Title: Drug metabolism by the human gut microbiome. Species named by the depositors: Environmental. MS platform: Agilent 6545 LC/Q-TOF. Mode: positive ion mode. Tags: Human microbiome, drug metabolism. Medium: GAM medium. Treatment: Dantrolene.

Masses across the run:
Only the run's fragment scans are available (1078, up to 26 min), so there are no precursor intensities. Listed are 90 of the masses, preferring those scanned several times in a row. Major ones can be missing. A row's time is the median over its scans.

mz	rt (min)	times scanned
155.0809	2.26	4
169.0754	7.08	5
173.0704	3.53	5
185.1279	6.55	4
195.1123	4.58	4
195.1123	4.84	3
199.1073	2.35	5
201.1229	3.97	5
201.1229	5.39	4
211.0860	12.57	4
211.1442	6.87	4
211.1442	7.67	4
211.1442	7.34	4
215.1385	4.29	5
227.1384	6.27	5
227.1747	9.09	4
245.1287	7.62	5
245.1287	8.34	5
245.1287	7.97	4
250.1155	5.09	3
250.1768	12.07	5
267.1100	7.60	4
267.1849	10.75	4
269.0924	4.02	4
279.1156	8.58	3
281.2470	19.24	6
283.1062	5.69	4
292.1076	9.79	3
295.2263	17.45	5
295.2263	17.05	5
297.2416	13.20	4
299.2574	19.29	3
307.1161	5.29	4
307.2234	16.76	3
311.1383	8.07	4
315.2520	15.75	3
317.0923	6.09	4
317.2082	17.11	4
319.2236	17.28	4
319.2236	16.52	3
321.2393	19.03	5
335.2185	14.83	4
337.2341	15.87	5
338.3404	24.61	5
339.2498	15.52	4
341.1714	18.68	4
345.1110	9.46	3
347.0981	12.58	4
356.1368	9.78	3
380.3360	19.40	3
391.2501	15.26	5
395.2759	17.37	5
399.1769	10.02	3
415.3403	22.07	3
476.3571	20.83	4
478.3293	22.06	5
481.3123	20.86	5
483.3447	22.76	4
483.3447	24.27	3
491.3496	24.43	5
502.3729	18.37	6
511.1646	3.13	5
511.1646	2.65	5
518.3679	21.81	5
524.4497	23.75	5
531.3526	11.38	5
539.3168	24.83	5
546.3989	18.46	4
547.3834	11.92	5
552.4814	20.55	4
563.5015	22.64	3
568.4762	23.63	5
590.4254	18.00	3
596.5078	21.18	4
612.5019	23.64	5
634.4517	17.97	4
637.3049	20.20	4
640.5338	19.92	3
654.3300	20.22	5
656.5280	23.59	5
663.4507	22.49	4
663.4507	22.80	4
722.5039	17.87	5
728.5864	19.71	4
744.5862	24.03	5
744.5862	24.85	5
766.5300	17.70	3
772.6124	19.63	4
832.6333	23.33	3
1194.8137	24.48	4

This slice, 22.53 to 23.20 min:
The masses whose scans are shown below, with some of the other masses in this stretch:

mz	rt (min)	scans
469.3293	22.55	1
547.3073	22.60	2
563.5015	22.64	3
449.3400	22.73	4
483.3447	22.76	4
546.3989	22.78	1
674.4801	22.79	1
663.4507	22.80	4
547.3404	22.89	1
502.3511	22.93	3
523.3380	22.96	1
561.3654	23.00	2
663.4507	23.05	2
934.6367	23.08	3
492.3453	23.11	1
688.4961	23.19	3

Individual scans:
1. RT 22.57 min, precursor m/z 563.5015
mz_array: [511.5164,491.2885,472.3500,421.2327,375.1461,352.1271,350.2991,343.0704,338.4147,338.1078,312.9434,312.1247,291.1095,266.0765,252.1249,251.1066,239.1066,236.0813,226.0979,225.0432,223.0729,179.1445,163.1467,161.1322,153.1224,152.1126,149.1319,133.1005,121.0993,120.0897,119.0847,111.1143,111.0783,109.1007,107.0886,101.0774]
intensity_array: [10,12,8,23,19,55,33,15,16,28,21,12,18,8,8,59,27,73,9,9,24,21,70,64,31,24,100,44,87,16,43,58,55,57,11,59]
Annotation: Ion formula probably C36H67O4+. A better scan would help confirm this.

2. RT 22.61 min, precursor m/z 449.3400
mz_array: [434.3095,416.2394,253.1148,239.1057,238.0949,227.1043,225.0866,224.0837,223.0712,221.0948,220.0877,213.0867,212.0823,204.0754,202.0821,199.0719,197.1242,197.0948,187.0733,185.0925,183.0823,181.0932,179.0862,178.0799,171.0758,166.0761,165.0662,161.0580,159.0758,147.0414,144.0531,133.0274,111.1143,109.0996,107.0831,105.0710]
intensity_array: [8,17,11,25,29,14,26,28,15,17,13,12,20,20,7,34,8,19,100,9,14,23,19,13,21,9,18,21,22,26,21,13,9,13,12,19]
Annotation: The ion is C31H45O2+. A better scan would help confirm this. Some main peaks are unassigned, so the spectrum may be mixed.

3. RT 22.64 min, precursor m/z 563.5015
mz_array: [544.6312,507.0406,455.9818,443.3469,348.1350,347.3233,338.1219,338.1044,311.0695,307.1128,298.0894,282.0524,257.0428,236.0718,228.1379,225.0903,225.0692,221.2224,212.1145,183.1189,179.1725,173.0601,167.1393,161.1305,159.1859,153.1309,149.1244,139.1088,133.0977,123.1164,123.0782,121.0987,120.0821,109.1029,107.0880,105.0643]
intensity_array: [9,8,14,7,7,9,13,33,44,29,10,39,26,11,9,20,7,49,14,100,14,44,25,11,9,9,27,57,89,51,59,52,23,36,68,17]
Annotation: Small ions: 159.1859 C9H23N2+, 123.1164 C9H15+, 105.0643 C3H9N2O2+. No formula scored well. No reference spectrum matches.

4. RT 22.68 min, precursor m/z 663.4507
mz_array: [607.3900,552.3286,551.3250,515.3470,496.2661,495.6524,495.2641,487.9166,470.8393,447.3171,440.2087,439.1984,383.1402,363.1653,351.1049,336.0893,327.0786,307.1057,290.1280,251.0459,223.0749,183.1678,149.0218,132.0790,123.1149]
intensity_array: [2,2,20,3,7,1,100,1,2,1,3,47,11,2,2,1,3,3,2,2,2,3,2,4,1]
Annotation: No formula scored well. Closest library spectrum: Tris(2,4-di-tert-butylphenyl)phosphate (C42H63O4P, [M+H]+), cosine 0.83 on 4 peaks; too weak to name it.

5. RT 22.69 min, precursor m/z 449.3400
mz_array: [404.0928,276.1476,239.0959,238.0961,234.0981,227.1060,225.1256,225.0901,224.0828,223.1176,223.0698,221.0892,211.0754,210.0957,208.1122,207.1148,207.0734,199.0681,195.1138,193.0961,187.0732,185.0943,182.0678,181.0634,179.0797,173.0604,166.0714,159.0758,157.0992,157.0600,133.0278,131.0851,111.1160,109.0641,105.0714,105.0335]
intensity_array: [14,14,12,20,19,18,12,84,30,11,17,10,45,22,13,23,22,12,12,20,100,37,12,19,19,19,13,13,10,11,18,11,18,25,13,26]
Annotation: Ion C31H45O2+, likely [M+H]+ of C31H44O2; structure open. Confidence 0.71. Class: Prenol lipids. A better scan would help confirm this.
Chance of each structure:
- CC(=CCC1=C(C)C(=O)c2ccccc2C1=O)CCC=C(C)CCCC(C)CCCC(C)C as [M+H]+ 0.22
- Phytonadione epoxide, (E,2S,3R)-, CC(=CCC12OC1(C)C(=O)c1ccccc1C2=O)CCCC(C)CCCC(C)CCCC(C)C as [M+H-H2O]+ 0.07
- none of these 0.71
Fragment ions:
- m/z 105.0335 C7H5O+
- m/z 109.0641 C7H9O+
- m/z 111.1160 C8H15+
- m/z 131.0851 C10H11+
- m/z 133.0278 C8H5O2+
- m/z 157.0992 C12H13+
- m/z 181.0634 C13H9O+
- m/z 185.0943 C13H13O+
- m/z 187.0732 C12H11O2+
- m/z 207.1148 C16H15+
- m/z 211.0754 C14H11O2+
- m/z 225.0901 C15H13O2+
- m/z 225.1256 C16H17O+
- m/z 227.1060 C15H15O2+

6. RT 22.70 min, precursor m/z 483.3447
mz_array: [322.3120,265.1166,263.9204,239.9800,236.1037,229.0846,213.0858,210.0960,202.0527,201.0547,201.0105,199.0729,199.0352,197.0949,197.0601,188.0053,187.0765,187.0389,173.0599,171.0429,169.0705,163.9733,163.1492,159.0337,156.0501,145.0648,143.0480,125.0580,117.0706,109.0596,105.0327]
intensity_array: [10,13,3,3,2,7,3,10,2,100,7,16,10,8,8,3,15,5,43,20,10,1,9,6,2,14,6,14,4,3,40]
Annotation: Ion formula probably C31H47O4+. A better scan would help confirm this. Confidence 0.75.
Fragment ions:
- m/z 105.0327 C7H5O+
- m/z 125.0580 C7H9O2+
- m/z 143.0480 C10H7O+
- m/z 145.0648 C10H9O+
- m/z 171.0429 C11H7O2+
- m/z 173.0599 C11H9O2+
- m/z 187.0389 C11H7O3+
- m/z 197.0601 C13H9O2+
- m/z 197.0949 C14H13O+
- m/z 199.0729 C13H11O2+
- m/z 201.0547 C12H9O3+
- m/z 229.0846 C14H13O3+

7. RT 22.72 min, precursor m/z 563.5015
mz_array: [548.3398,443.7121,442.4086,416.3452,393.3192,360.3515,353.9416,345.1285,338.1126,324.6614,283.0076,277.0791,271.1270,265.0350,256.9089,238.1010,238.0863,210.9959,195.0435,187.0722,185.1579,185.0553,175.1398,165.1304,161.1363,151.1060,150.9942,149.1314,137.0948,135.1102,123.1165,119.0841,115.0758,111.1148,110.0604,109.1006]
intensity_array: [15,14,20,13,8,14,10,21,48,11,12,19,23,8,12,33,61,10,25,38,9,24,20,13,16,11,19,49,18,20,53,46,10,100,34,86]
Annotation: Small ions: 151.1060 C5H15N2O3+, 123.1165 C9H15+, 115.0758 C6H11O2+, 110.0604 C6H8NO+, 109.1006 C8H13+. No formula scored well. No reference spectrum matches.

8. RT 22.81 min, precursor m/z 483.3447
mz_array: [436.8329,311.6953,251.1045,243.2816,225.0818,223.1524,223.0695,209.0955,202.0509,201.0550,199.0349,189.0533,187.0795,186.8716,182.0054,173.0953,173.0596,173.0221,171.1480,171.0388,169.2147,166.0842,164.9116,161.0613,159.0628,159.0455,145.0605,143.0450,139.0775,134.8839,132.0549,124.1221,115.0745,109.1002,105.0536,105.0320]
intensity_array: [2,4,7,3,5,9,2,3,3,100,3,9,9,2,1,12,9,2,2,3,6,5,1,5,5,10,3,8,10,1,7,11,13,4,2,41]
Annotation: Ion formula probably C31H47O4+. A better scan would help confirm this. Confidence 0.75.
Fragment ions:
- m/z 105.0320 C7H5O+
- m/z 115.0745 C6H11O2+
- m/z 173.0596 C11H9O2+
- m/z 173.0953 C12H13O+
- m/z 189.0533 C11H9O3+
- m/z 201.0550 C12H9O3+
- m/z 251.1045 C17H15O2+

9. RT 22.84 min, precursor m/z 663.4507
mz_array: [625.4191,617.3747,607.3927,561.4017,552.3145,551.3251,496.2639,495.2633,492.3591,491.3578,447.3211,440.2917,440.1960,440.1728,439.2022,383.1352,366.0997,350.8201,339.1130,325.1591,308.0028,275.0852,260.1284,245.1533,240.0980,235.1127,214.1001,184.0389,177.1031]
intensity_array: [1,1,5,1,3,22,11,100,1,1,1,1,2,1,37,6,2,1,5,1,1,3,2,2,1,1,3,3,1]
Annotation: No formula scored well. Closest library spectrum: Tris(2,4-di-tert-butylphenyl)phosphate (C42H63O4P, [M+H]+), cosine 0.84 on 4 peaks; too weak to name it.

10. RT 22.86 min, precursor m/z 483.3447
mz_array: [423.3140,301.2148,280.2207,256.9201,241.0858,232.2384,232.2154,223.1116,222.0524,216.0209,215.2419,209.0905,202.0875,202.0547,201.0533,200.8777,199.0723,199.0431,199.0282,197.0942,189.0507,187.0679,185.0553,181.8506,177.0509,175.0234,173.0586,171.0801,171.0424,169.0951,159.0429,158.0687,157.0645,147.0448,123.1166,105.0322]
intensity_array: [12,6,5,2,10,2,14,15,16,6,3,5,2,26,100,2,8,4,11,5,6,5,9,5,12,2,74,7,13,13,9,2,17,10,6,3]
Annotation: Ion formula probably C31H47O4+. A better scan would help confirm this. Confidence 0.72.
Fragment ions:
- m/z 123.1166 C9H15+
- m/z 157.0645 C11H9O+
- m/z 159.0429 C10H7O2+
- m/z 171.0424 C11H7O2+
- m/z 171.0801 C12H11O+
- m/z 173.0586 C11H9O2+
- m/z 197.0942 C14H13O+
- m/z 201.0533 C12H9O3+
- m/z 223.1116 C16H15O+
- m/z 241.0858 C15H13O3+
- m/z 301.2148 C20H29O2+

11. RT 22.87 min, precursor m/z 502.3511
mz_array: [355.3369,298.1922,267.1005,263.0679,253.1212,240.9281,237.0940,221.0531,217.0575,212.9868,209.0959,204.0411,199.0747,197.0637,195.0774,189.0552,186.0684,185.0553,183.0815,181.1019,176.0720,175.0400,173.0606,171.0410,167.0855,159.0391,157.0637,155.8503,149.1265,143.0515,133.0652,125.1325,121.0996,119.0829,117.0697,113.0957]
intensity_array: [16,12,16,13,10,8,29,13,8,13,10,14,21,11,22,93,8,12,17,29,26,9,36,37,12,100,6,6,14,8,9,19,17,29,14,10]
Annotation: Small ions: 149.1265 C6H17N2O2+, 125.1325 C9H17+, 117.0697 C9H9+. No formula scored well. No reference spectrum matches.

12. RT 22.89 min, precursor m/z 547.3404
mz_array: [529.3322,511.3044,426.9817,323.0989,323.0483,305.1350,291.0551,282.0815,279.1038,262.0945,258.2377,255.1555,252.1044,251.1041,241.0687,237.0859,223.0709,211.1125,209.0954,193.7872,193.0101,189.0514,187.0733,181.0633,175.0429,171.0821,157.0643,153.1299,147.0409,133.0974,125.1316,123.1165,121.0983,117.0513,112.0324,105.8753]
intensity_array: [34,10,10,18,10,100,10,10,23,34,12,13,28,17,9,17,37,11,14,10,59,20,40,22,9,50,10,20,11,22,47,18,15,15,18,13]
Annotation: Formula candidates: C27H51N2O7S+, score 0.59. Assuming C27H51N2O7S+: assigned ions: 529.3322 C27H49N2O6S+, 305.1350 C12H21N2O7+, 279.1038 C15H19O3S+, 237.0859 C11H13N2O4+, 223.0709 C10H11N2O4+, 187.0733 C12H11O2+, 175.0429 C7H11O3S+, 171.0821 C9H15OS+, 157.0643 C11H9O+, 133.0974 C5H13N2O2+, 125.1316 C9H17+, 123.1165 C9H15+. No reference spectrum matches.

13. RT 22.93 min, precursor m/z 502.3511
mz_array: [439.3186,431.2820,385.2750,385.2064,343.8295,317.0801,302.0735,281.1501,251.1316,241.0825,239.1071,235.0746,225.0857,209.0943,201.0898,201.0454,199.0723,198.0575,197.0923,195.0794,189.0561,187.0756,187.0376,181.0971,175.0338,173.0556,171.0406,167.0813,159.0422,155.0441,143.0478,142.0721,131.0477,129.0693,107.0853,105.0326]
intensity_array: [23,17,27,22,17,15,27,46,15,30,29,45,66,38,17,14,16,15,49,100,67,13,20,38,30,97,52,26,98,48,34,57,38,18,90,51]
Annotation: Small ions: 129.0693 C10H9+, 107.0853 C8H11+. No formula scored well. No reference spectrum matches.

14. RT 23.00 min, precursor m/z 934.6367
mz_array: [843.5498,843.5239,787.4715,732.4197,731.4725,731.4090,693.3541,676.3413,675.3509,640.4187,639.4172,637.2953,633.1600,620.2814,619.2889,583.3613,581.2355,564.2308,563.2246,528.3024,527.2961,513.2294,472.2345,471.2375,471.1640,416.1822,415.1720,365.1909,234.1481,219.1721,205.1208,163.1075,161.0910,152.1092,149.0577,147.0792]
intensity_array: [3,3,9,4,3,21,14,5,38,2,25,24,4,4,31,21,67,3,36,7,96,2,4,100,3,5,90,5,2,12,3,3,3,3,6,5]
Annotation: [M+NH4]+ of C56H84O10; best candidate, uncertain: CC(C)(C)c1cc(CCC(=O)OCC(CO)(COC(=O)CCc2cc(C(C)(C)C)c(O)c(C(C)(C)C)c2)COC(=O)CCc2cc(C(C)(C)C)c(O)c(C(C)(C)C)c2)cc(C(C)(C)C)c1O. Confidence 0.69.
Chance of each structure for C56H84O10 [M+NH4]+:
- CC(C)(C)c1cc(CCC(=O)OCC(CO)(COC(=O)CCc2cc(C(C)(C)C)c(O)c(C(C)(C)C)c2)COC(=O)CCc2cc(C(C)(C)C)c(O)c(C(C)(C)C)c2)cc(C(C)(C)C)c1O 0.69
- none of these 0.31
Fragment ions:
- m/z 147.0792 C10H11O+
- m/z 149.0577 C9H9O2+
- m/z 219.1721 C15H23O+
- m/z 415.1720 C23H27O7+
- m/z 416.1822 C26H26NO4+
- m/z 471.2375 C27H35O7+
- m/z 472.2345 C26H34NO7+
- m/z 527.2961 C31H43O7+
- m/z 581.2355 C32H37O10+
- m/z 583.3613 C35H51O7+
- m/z 637.2953 C36H45O10+
- m/z 639.4172 C39H59O7+
- m/z 693.3541 C40H53O10+

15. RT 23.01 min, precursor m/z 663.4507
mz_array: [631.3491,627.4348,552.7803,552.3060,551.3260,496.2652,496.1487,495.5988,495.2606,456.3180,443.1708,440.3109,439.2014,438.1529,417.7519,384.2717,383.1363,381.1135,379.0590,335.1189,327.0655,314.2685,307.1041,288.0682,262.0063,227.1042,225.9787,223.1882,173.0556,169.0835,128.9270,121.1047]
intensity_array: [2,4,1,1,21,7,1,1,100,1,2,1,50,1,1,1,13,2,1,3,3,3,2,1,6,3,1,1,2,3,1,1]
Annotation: Formula candidates: C35H69O7P2+, score 0.29. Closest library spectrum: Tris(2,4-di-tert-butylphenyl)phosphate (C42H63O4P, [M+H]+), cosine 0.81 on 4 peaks; too weak to name it.

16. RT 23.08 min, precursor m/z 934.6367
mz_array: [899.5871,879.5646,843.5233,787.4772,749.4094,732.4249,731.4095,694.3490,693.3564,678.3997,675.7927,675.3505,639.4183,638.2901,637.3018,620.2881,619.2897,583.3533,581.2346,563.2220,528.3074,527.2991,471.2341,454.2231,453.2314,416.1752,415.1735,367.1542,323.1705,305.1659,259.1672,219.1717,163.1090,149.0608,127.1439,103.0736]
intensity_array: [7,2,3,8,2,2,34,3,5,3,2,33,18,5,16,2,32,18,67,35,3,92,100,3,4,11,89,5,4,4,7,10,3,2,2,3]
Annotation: [M+NH4]+ of C56H84O10; best candidate, uncertain: CC(C)(C)c1cc(CCC(=O)OCC(CO)(COC(=O)CCc2cc(C(C)(C)C)c(O)c(C(C)(C)C)c2)COC(=O)CCc2cc(C(C)(C)C)c(O)c(C(C)(C)C)c2)cc(C(C)(C)C)c1O. Confidence 0.69.
Chance of each structure for C56H84O10 [M+NH4]+:
- CC(C)(C)c1cc(CCC(=O)OCC(CO)(COC(=O)CCc2cc(C(C)(C)C)c(O)c(C(C)(C)C)c2)COC(=O)CCc2cc(C(C)(C)C)c(O)c(C(C)(C)C)c2)cc(C(C)(C)C)c1O 0.69
- none of these 0.31
Fragment ions:
- m/z 219.1717 C15H23O+
- m/z 259.1672 C17H23O2+
- m/z 415.1735 C23H27O7+
- m/z 471.2341 C27H35O7+
- m/z 527.2991 C31H43O7+
- m/z 581.2346 C32H37O10+
- m/z 637.3018 C36H45O10+
- m/z 638.2901 C35H44NO10+
- m/z 639.4183 C39H59O7+
- m/z 693.3564 C40H53O10+

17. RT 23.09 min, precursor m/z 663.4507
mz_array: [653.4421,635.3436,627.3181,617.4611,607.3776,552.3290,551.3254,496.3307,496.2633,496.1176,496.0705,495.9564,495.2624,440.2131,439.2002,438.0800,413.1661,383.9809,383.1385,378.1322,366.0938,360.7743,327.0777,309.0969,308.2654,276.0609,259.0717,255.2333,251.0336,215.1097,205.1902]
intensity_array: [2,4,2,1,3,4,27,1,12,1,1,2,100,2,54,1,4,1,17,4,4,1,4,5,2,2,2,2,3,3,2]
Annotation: No formula scored well. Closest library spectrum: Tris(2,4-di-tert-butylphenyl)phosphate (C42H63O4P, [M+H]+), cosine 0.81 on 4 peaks; too weak to name it.

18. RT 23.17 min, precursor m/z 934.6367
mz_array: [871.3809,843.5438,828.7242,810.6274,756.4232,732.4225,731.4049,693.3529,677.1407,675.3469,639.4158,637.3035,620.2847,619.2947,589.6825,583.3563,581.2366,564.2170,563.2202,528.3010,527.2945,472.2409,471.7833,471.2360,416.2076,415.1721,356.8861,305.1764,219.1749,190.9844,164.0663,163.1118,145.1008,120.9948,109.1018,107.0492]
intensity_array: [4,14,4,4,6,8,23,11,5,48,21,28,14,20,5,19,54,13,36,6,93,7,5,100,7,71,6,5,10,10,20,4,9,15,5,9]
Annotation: [M+NH4]+ of C56H84O10; best candidate, uncertain: CC(C)(C)c1cc(CCC(=O)OCC(CO)(COC(=O)CCc2cc(C(C)(C)C)c(O)c(C(C)(C)C)c2)COC(=O)CCc2cc(C(C)(C)C)c(O)c(C(C)(C)C)c2)cc(C(C)(C)C)c1O. Confidence 0.66.
Chance of each structure for C56H84O10 [M+NH4]+:
- CC(C)(C)c1cc(CCC(=O)OCC(CO)(COC(=O)CCc2cc(C(C)(C)C)c(O)c(C(C)(C)C)c2)COC(=O)CCc2cc(C(C)(C)C)c(O)c(C(C)(C)C)c2)cc(C(C)(C)C)c1O 0.66
- none of these 0.34
Fragment ions:
- m/z 107.0492 C7H7O+
- m/z 109.1018 C8H13+
- m/z 145.1008 C11H13+
- m/z 163.1118 C11H15O+
- m/z 219.1749 C15H23O+
- m/z 415.1721 C23H27O7+
- m/z 416.2076 C23H30NO6+
- m/z 471.2360 C27H35O7+
- m/z 527.2945 C31H43O7+
- m/z 581.2366 C32H37O10+
- m/z 583.3563 C35H51O7+

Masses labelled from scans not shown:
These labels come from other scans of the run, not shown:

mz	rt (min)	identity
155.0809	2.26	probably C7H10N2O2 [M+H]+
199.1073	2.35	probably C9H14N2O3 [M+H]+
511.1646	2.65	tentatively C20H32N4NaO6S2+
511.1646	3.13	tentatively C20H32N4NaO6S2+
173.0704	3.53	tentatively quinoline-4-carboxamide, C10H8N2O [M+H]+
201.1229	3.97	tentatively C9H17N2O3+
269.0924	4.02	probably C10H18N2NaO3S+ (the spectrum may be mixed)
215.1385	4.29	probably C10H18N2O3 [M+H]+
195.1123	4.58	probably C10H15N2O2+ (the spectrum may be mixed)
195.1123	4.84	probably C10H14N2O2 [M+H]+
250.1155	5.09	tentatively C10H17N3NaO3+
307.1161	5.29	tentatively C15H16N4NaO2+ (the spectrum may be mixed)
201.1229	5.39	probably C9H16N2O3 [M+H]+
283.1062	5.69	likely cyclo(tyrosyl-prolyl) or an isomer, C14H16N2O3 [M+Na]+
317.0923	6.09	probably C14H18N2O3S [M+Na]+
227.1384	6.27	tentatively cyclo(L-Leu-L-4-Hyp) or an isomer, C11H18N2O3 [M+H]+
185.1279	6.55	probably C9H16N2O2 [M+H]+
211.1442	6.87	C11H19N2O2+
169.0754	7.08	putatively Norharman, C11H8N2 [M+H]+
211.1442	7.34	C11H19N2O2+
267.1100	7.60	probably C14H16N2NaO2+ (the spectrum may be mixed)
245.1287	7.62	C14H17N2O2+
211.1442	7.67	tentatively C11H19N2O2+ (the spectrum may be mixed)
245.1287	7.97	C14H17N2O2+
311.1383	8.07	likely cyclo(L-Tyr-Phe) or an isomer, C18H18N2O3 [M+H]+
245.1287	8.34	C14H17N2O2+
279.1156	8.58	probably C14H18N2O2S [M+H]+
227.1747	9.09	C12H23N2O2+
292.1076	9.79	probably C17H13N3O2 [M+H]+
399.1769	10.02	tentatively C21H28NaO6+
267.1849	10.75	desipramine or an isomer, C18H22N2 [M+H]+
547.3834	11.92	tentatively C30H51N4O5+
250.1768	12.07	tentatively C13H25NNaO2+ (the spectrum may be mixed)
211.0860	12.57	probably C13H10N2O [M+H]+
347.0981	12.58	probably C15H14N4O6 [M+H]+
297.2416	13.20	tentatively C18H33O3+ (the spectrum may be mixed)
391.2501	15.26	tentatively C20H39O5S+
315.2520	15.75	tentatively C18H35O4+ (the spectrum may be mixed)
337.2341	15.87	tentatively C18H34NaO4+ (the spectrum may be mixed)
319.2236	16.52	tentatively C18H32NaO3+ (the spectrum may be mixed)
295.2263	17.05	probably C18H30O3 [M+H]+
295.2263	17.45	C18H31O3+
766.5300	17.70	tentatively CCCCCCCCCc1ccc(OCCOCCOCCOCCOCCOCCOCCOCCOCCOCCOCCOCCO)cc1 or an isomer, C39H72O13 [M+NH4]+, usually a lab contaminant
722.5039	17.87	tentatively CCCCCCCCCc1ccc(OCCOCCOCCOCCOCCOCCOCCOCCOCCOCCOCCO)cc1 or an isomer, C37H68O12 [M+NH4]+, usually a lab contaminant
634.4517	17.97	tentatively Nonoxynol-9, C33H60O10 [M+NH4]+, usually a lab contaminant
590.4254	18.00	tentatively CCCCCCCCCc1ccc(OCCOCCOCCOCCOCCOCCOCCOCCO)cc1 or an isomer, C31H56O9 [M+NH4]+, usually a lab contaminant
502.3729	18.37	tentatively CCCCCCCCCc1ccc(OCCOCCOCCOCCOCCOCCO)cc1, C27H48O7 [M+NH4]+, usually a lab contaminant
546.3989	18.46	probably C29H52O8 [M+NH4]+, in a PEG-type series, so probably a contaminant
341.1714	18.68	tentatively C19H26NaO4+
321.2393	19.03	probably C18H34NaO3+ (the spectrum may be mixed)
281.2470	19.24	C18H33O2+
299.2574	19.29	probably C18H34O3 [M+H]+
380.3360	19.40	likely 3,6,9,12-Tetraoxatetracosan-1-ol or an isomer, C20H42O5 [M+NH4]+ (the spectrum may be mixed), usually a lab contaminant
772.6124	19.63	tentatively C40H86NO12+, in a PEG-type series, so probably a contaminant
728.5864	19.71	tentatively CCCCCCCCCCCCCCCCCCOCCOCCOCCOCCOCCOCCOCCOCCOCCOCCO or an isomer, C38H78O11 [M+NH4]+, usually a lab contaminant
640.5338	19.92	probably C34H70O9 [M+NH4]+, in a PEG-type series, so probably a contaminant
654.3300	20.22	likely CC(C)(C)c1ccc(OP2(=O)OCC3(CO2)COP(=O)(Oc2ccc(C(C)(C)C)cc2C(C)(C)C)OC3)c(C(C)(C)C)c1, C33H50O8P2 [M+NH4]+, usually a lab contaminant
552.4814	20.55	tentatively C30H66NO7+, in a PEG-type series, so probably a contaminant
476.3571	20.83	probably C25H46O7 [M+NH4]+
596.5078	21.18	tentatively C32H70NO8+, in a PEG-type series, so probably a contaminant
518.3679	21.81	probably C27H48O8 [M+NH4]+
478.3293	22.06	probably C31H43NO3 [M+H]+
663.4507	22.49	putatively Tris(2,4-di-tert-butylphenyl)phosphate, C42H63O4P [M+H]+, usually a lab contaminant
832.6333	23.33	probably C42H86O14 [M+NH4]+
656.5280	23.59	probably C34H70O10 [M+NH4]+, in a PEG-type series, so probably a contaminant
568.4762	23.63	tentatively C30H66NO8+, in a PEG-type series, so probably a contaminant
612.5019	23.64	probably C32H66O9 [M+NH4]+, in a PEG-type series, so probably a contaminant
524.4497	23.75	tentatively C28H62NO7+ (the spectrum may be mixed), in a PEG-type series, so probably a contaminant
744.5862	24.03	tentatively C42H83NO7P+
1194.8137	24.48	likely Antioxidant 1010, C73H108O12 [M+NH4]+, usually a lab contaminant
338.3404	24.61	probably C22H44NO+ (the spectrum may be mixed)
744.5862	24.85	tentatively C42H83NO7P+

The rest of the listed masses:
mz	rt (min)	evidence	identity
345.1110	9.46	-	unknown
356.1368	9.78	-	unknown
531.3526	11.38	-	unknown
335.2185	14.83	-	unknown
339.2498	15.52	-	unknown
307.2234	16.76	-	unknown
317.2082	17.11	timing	probably [M+Na]+ of the molecule that gives 295.2263 (C18H30O3)
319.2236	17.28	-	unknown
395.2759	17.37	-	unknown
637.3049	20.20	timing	probably [M+H]+ of the molecule that gives 654.3300 (C33H50O8P2), usually a lab contaminant
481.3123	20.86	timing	probably [M+Na]+ of the molecule that gives 476.3571 (C25H46O7)
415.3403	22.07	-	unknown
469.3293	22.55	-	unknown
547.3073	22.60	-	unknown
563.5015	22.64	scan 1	tentatively C36H67O4+
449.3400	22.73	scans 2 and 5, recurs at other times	probably C31H44O2 [M+H]+ (perhaps background, or a peak's tail)
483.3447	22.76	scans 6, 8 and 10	tentatively C31H47O4+
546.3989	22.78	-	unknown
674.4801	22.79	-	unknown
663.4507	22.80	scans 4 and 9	unknown
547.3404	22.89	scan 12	unknown
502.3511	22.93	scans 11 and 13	unknown
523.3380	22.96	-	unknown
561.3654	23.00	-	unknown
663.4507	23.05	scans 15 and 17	unknown
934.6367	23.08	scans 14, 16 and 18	tentatively CC(C)(C)c1cc(CCC(=O)OCC(CO)(COC(=O)CCc2cc(C(C)(C)C)c(O)c(C(C)(C)C)c2)COC(=O)CCc2cc(C(C)(C)C)c(O)c(C(C)(C)C)c2)cc(C(C)(C)C)c1O, C56H84O10 [M+NH4]+, usually a lab contaminant
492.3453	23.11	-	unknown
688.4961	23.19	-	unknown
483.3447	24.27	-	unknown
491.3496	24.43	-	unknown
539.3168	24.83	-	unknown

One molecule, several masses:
- At 17.05 min, 2 masses probably come from one molecule, C18H30O3: 295.2263 [M+H]+ and 317.2082 [M+Na]+.
- At 20.22 min, 2 masses probably come from one molecule, likely CC(C)(C)c1ccc(OP2(=O)OCC3(CO2)COP(=O)(Oc2ccc(C(C)(C)C)cc2C(C)(C)C)OC3)c(C(C)(C)C)c1 (C33H50O8P2), usually a lab contaminant: 654.3300 [M+NH4]+ and 637.3049 [M+H]+.
- At 20.83 min, 2 masses probably come from one molecule, C25H46O7: 476.3571 [M+NH4]+ and 481.3123 [M+Na]+.